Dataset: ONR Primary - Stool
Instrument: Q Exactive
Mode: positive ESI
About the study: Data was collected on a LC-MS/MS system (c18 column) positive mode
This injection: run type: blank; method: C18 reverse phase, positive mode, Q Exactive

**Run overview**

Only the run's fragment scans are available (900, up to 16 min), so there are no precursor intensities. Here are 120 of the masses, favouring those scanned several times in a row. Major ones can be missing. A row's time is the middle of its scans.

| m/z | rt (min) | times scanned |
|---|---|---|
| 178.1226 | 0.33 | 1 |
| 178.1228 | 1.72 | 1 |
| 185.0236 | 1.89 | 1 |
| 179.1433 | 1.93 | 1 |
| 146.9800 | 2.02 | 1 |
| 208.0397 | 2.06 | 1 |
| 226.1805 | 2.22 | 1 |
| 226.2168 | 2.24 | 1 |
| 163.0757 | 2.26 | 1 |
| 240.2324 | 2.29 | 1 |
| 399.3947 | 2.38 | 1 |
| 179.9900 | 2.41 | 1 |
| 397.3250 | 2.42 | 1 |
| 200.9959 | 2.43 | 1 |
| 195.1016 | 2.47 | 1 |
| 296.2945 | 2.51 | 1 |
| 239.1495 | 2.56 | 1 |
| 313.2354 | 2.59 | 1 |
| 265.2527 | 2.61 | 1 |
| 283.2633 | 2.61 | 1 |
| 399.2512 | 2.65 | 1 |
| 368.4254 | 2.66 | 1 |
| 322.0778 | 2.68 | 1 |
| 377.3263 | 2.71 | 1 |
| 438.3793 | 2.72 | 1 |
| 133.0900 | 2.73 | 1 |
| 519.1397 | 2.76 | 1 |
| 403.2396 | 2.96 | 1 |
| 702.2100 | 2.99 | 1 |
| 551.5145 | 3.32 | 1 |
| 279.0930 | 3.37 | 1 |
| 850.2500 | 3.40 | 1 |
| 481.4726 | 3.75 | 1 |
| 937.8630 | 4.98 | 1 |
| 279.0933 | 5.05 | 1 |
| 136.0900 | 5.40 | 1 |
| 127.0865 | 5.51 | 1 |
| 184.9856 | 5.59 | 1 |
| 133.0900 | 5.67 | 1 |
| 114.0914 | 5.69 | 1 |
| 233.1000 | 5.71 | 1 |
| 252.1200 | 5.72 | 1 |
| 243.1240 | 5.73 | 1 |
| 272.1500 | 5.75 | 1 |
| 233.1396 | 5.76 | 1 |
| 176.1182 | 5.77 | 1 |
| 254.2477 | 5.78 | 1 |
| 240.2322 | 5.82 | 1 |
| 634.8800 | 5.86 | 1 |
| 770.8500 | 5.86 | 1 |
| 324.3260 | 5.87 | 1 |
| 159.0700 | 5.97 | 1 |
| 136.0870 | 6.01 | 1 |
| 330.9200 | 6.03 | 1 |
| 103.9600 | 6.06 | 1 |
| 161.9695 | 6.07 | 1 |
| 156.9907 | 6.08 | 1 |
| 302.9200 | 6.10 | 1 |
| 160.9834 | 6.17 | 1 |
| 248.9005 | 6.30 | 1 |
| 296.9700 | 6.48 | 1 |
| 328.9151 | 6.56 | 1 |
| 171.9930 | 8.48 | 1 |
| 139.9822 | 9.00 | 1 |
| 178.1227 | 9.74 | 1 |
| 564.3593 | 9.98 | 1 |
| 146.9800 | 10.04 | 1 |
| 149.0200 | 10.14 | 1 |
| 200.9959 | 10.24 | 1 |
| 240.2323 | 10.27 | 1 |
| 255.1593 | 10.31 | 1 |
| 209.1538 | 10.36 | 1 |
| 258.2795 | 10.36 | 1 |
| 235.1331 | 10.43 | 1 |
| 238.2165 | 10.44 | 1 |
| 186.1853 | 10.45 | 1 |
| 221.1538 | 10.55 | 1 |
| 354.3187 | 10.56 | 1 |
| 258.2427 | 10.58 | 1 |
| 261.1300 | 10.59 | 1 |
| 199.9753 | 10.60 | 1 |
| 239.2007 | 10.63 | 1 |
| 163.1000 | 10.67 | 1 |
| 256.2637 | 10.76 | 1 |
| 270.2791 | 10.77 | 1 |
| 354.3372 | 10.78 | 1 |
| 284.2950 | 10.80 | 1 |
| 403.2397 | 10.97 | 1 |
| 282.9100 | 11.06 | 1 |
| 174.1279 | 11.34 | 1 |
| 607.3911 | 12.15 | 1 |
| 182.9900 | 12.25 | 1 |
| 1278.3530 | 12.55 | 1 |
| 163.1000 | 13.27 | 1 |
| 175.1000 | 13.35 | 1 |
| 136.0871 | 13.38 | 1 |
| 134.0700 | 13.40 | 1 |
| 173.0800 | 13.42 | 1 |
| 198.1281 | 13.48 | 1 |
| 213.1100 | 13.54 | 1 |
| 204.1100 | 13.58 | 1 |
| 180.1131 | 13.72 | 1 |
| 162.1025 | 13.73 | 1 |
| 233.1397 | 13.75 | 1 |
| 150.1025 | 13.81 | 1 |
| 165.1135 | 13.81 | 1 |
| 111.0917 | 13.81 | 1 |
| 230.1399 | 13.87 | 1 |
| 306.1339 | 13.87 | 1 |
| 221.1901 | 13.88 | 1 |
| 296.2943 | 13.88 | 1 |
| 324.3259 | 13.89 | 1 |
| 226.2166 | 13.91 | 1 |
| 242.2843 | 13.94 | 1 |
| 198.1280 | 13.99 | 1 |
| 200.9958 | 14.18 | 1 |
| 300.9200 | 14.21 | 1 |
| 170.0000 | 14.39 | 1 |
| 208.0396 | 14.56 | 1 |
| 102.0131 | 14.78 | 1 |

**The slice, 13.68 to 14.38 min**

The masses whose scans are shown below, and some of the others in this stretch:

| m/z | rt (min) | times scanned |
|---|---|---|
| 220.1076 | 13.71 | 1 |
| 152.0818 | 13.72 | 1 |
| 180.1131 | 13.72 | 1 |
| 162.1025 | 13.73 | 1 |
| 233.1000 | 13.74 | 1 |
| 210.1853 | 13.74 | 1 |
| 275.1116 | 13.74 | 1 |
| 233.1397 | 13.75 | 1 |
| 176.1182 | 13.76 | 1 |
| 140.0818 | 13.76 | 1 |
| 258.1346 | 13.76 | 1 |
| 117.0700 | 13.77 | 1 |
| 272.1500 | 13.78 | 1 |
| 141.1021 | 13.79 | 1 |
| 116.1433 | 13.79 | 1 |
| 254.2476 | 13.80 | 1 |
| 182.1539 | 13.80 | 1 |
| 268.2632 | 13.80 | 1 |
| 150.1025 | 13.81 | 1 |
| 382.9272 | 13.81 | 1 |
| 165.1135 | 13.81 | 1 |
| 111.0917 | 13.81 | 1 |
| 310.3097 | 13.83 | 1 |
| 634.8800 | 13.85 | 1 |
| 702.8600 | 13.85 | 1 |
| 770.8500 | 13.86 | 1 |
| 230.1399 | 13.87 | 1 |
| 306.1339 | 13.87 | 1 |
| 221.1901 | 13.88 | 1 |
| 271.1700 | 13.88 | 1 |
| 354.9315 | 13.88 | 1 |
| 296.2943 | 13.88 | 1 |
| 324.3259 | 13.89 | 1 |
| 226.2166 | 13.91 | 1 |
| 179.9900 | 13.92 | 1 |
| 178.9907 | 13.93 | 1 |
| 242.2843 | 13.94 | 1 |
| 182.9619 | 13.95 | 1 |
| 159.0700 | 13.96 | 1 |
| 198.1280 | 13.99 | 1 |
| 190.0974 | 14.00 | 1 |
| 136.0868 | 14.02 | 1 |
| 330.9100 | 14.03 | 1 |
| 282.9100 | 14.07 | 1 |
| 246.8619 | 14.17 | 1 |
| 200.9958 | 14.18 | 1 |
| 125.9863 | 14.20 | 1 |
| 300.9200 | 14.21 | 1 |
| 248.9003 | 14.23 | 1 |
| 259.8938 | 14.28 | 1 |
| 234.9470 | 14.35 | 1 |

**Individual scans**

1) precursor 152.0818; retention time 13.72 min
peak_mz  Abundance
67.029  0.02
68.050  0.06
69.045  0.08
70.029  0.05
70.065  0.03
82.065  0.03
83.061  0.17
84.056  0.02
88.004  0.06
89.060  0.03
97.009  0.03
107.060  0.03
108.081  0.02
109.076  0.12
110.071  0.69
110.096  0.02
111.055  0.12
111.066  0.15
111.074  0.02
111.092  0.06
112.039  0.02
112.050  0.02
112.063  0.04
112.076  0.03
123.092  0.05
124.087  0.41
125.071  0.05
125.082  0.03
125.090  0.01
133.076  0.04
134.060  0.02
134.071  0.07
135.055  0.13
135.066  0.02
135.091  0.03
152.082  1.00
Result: Composition C7H10N3O+; not identified further. (p = 1.00).
Peak formulas, by exact mass:
68.050 C4H6N+ loss of C3H4N2O
69.045 C3H5N2+ loss of C4H5NO
70.029 C3H4NO+ loss of C4H6N2
82.065 C5H8N+ loss of C2H2N2O
83.061 C4H7N2+ loss of C3H3NO
107.060 C6H7N2+ loss of CH3NO
109.076 C6H9N2+ loss of HNCO
110.071 C5H8N3+ loss of C2H2O
111.055 C5H7N2O+ loss of C2H3N
112.076 C6H10NO+ loss of CN2
124.087 C6H10N3+ loss of CO
125.071 C6H9N2O+ loss of HCN
134.071 C7H8N3+ loss of H2O
135.055 C7H7N2O+ loss of NH3
152.082 C7H10N3O+ (precursor)

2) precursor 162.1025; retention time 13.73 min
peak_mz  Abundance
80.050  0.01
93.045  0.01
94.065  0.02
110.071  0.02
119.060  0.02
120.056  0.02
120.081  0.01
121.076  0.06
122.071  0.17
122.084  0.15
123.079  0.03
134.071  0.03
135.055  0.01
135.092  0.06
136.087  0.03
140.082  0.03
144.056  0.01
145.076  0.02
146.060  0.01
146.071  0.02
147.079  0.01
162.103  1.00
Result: Composition C9H12N3+; not identified further. (p = 1.00).
Peak formulas, by exact mass:
80.050 C5H6N+ loss of C4H6N2
94.065 C6H8N+ loss of C3H4N2
110.071 C5H8N3+ loss of C4H4
119.060 C7H7N2+ loss of C2H5N
120.056 C6H6N3+ loss of C3H6
120.081 C8H10N+ loss of CH2N2
121.076 C7H9N2+ loss of C2H3N
122.071 C6H8N3+ loss of C3H4
122.084 C7H10N2+•
123.079 C6H9N3+•
134.071 C7H8N3+ loss of C2H4
135.092 C8H11N2+ loss of HCN
136.087 C7H10N3+ loss of C2H2
145.076 C9H9N2+ loss of NH3
146.071 C8H8N3+ loss of CH4
162.103 C9H12N3+ (precursor)

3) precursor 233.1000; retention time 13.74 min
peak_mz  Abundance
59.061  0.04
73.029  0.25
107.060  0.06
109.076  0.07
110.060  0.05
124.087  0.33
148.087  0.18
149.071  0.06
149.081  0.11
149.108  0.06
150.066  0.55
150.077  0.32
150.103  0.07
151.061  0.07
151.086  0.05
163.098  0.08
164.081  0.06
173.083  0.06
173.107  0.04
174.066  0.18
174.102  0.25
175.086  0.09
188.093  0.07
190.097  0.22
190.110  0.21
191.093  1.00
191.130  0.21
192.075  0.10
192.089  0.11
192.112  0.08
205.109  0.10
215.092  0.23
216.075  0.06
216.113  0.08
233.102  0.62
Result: Best ion formula, uncertain: C9H14N4NaO2+. Another ion of the same compound would help confirm this. (p = 0.84).
Peak formulas, by exact mass:
59.061 C2H7N2+
73.029 C3H5O2+
107.060 C6H7N2+
109.076 C6H9N2+
110.060 C6H8NO+
124.087 C6H10N3+
148.087 C8H10N3+ loss of CH4NNaO2
149.071 C8H9N2O+ loss of CH5N2NaO
149.108 C9H13N2+ loss of HN2NaO2
150.066 C7H8N3O+ loss of C2H6NNaO
150.103 C8H12N3+ loss of CH2NNaO2
163.098 C8H11N4+ loss of CH3NaO2
173.083 C9H9N4+
174.066 C9H8N3O+
191.093 C9H11N4O+
192.075 C7H11N3NaO2+ loss of C2H3N
216.075 C9H11N3NaO2+ loss of NH3
233.102 C9H14N4NaO2+ (precursor)

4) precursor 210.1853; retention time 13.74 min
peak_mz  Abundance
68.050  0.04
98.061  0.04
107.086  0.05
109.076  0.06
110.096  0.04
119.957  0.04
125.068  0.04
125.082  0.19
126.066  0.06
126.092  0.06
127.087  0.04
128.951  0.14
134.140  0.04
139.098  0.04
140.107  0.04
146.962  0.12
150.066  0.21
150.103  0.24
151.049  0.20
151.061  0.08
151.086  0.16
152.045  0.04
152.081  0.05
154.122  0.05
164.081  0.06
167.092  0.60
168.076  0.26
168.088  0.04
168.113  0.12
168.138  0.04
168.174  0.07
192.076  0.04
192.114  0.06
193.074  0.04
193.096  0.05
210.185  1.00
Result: Not annotated.

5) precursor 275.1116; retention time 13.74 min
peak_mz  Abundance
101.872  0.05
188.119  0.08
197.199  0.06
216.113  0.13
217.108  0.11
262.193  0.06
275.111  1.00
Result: Best ion formula, uncertain: C11H16N4NaO3+. Another ion of the same compound would help confirm this.

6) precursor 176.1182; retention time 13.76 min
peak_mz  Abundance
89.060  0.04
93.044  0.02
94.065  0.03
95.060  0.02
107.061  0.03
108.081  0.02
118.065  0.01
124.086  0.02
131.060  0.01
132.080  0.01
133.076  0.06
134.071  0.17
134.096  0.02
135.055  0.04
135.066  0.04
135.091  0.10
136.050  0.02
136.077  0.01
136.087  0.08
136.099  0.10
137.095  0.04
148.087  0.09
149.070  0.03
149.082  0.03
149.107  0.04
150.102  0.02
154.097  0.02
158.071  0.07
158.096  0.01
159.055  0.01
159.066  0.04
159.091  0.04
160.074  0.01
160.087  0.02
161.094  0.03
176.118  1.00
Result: Composition C10H14N3+; not identified further. (p = 0.98).
Peak formulas, by exact mass:
93.044 C5H5N2+ loss of C5H9N
94.065 C6H8N+ loss of C4H6N2
95.060 C5H7N2+ loss of C5H7N
107.061 C6H7N2+ loss of C4H7N
108.081 C7H10N+ loss of C3H4N2
118.065 C8H8N+ loss of C2H6N2
124.086 C6H10N3+ loss of C4H4
131.060 C8H7N2+ loss of C2H7N
132.080 C9H10N+ loss of CH4N2
133.076 C8H9N2+ loss of C2H5N
134.071 C7H8N3+ loss of C3H6
134.096 C9H12N+ loss of CH2N2
135.091 C8H11N2+ loss of C2H3N
136.087 C7H10N3+ loss of C3H4
136.099 C8H12N2+•
137.095 C7H11N3+•
148.087 C8H10N3+ loss of C2H4
149.107 C9H13N2+ loss of HCN
150.102 C8H12N3+ loss of C2H2
159.091 C10H11N2+ loss of NH3
160.087 C9H10N3+ loss of CH4
161.094 C9H11N3+•
176.118 C10H14N3+ (precursor)

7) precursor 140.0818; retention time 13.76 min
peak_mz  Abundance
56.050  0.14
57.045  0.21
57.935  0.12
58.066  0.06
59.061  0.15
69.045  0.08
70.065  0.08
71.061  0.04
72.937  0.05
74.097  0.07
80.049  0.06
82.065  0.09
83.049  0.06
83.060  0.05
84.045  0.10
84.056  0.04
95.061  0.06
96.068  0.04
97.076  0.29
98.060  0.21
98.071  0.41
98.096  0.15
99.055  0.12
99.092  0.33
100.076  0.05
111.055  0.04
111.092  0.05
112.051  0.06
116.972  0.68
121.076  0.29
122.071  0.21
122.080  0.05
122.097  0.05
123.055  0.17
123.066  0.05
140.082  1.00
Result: Losses from the precursor: NH3 to 123.055, H2O to 122.071, C2H2O to 98.071, HNCO to 97.076.

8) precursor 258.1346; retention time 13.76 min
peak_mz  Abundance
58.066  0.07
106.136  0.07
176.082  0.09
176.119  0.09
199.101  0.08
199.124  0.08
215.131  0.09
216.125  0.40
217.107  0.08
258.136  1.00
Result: Losses from the precursor: C2H2O to 216.125.

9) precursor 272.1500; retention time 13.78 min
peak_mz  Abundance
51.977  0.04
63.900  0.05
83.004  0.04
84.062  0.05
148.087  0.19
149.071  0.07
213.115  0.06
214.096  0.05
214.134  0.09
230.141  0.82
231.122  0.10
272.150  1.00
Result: Composition C14H18N5O+; not identified further. Another ion of the same compound would help confirm this. (p = 0.95).
Peak formulas, by exact mass:
148.087 C8H10N3+
149.071 C8H9N2O+
214.134 C13H16N3+ loss of CH2N2O
230.141 C12H16N5+ loss of C2H2O
272.150 C14H18N5O+ (precursor)

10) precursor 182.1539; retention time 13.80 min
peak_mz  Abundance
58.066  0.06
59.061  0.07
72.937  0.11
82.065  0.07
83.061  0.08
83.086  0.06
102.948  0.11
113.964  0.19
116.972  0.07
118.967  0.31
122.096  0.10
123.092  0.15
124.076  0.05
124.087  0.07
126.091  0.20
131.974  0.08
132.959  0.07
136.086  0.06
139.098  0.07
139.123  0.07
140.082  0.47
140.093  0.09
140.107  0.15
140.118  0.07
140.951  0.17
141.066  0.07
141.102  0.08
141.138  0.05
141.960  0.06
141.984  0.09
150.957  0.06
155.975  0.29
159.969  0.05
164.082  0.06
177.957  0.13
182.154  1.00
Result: Best ion formula, uncertain: C11H20NO+.

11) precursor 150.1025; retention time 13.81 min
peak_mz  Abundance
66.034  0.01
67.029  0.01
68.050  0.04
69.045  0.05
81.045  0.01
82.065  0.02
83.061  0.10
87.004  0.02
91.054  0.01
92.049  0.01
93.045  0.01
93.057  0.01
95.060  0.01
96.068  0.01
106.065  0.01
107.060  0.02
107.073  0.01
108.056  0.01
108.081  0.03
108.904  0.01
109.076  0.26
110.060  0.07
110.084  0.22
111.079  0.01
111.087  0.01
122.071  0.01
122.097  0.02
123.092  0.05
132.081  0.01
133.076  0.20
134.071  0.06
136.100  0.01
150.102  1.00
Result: Composition C8H12N3+; not identified further. (p = 1.00).
Peak formulas, by exact mass:
68.050 C4H6N+ loss of C4H6N2
69.045 C3H5N2+ loss of C5H7N
82.065 C5H8N+ loss of C3H4N2
83.061 C4H7N2+ loss of C4H5N
92.049 C6H6N+ loss of C2H6N2
95.060 C5H7N2+ loss of C3H5N
107.060 C6H7N2+ loss of C2H5N
108.056 C5H6N3+ loss of C3H6
108.081 C7H10N+ loss of CH2N2
109.076 C6H9N2+ loss of C2H3N
123.092 C7H11N2+ loss of HCN
133.076 C8H9N2+ loss of NH3
134.071 C7H8N3+ loss of CH4
150.102 C8H12N3+ (precursor)

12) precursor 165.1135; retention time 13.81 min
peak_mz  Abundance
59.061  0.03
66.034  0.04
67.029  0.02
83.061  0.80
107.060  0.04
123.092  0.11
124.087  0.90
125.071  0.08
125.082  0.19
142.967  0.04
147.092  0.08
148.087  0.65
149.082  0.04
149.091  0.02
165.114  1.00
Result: Composition C8H13N4+; not identified further. (p = 1.00).
Peak formulas, by exact mass:
66.034 C4H4N+ loss of C4H9N3
83.061 C4H7N2+ loss of C4H6N2
107.060 C6H7N2+ loss of C2H6N2
123.092 C7H11N2+ loss of CH2N2
124.087 C6H10N3+ loss of C2H3N
125.082 C5H9N4+ loss of C3H4
148.087 C8H10N3+ loss of NH3
149.082 C7H9N4+ loss of CH4
165.114 C8H13N4+ (precursor)

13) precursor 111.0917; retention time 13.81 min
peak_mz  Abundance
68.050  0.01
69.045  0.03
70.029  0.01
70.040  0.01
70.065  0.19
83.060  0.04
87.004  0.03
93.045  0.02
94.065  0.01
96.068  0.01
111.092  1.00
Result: Composition C6H11N2+; not identified further. (p = 1.00).
Peak formulas, by exact mass:
69.045 C3H5N2+ loss of C3H6
70.065 C4H8N+ loss of C2H3N
83.060 C4H7N2+ loss of C2H4
94.065 C6H8N+ loss of NH3
111.092 C6H11N2+ (precursor)

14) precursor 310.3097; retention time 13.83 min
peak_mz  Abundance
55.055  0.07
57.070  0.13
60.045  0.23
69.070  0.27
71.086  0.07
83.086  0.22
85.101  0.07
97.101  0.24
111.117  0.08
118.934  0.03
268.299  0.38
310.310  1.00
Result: Composition C20H40NO+; not identified further. (p = 1.00).
Peak formulas, by exact mass:
55.055 C4H7+
57.070 C4H9+
60.045 C2H6NO+
69.070 C5H9+
71.086 C5H11+
83.086 C6H11+
85.101 C6H13+
97.101 C7H13+
111.117 C8H15+
268.299 C18H38N+ loss of C2H2O
310.310 C20H40NO+ (precursor)

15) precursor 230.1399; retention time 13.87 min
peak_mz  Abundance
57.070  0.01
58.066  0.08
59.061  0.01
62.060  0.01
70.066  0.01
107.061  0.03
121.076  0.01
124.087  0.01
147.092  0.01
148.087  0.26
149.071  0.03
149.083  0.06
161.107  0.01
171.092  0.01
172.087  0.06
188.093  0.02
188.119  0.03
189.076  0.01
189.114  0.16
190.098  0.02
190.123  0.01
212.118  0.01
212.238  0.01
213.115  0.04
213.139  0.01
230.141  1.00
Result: Composition C12H16N5+; not identified further. (p = 1.00). Class: Diazines.
Peak formulas, by exact mass:
58.066 C3H8N+
59.061 C2H7N2+
107.061 C6H7N2+
147.092 C9H11N2+ loss of C3H5N3
148.087 C8H10N3+ loss of C4H6N2
149.083 C7H9N4+ loss of C5H7N
172.087 C10H10N3+ loss of C2H6N2
188.093 C9H10N5+ loss of C3H6
188.119 C11H14N3+ loss of CH2N2
189.114 C10H13N4+ loss of C2H3N
213.115 C12H13N4+ loss of NH3
230.141 C12H16N5+ (precursor)

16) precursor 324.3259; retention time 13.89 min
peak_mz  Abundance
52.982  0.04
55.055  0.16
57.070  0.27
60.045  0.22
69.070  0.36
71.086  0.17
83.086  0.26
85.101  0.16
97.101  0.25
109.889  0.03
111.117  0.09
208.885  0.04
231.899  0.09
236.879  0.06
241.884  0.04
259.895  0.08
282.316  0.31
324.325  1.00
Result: Composition C21H42NO+; not identified further. (p = 1.00).
Peak formulas, by exact mass:
55.055 C4H7+
57.070 C4H9+
60.045 C2H6NO+
69.070 C5H9+
71.086 C5H11+
83.086 C6H11+
85.101 C6H13+
97.101 C7H13+
111.117 C8H15+
282.316 C19H40N+ loss of C2H2O
324.325 C21H42NO+ (precursor)

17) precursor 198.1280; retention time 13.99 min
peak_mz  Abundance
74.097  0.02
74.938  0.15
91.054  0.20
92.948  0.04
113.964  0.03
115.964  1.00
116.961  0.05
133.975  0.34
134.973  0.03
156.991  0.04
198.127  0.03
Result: Composition C14H16N+; not identified further. Much of the strong signal is not assigned to this ion.

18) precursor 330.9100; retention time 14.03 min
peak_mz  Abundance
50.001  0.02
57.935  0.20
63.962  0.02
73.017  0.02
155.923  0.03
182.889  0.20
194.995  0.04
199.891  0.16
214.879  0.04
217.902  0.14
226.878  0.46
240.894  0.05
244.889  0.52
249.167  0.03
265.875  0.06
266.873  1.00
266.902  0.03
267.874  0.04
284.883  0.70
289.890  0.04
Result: Likely inorganic or metal-containing ion. (p = 0.80)

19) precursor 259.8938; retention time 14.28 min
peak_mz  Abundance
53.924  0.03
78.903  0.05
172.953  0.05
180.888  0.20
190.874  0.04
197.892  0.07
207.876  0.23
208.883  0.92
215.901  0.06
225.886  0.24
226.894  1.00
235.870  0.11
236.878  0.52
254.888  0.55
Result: Likely inorganic or metal-containing ion. (p = 0.80)

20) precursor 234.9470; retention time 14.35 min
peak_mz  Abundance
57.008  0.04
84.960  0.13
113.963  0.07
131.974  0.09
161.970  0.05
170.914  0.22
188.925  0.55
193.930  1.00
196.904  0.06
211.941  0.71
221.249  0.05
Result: Likely inorganic or metal-containing ion. (p = 0.80)

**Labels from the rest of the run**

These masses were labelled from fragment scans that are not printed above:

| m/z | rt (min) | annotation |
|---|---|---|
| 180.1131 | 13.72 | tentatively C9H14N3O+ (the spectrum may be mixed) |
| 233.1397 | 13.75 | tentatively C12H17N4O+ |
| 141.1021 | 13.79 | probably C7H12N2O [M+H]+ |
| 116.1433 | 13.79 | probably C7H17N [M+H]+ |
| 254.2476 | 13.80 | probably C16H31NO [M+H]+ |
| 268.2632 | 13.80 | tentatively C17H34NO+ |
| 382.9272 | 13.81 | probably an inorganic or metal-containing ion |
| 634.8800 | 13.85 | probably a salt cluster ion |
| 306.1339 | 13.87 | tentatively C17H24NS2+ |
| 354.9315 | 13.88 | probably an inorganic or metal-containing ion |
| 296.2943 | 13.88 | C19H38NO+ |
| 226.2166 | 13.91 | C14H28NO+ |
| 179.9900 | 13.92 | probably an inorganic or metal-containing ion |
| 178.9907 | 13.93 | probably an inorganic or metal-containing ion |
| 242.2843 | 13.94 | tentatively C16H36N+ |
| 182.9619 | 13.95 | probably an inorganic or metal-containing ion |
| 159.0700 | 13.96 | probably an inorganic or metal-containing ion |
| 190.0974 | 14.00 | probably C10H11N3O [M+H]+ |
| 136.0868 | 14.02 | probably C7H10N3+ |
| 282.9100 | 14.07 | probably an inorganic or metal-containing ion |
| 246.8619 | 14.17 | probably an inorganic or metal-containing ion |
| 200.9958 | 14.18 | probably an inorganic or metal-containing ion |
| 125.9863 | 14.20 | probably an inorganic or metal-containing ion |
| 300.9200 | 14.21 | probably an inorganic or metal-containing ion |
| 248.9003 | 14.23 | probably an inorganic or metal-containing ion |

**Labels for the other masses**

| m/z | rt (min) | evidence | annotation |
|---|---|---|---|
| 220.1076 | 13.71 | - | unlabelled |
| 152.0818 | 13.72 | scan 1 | C7H10N3O+ |
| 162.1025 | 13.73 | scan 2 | C9H12N3+ |
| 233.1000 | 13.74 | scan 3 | tentatively C9H14N4NaO2+ |
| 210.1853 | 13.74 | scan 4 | unlabelled |
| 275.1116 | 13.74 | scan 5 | tentatively C11H16N4NaO3+ |
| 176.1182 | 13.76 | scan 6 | C10H14N3+ |
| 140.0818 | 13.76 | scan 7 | unlabelled |
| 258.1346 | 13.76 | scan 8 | unlabelled |
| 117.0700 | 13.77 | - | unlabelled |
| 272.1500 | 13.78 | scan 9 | probably C14H18N5O+ |
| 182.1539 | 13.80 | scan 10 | tentatively C11H20NO+ |
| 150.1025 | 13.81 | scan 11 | C8H12N3+ |
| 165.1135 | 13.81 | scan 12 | C8H13N4+ |
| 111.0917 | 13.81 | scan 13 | C6H11N2+ |
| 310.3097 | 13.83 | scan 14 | C20H40NO+ |
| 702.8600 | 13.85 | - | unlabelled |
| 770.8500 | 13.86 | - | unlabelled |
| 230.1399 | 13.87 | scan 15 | C12H16N5+ |
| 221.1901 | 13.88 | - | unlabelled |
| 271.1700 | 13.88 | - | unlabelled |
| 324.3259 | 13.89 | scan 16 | C21H42NO+ |
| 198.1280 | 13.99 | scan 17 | probably C14H16N+ (the spectrum may be mixed) |
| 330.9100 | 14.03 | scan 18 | probably an inorganic or metal-containing ion |
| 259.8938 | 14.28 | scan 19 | probably an inorganic or metal-containing ion |
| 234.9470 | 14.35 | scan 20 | probably an inorganic or metal-containing ion |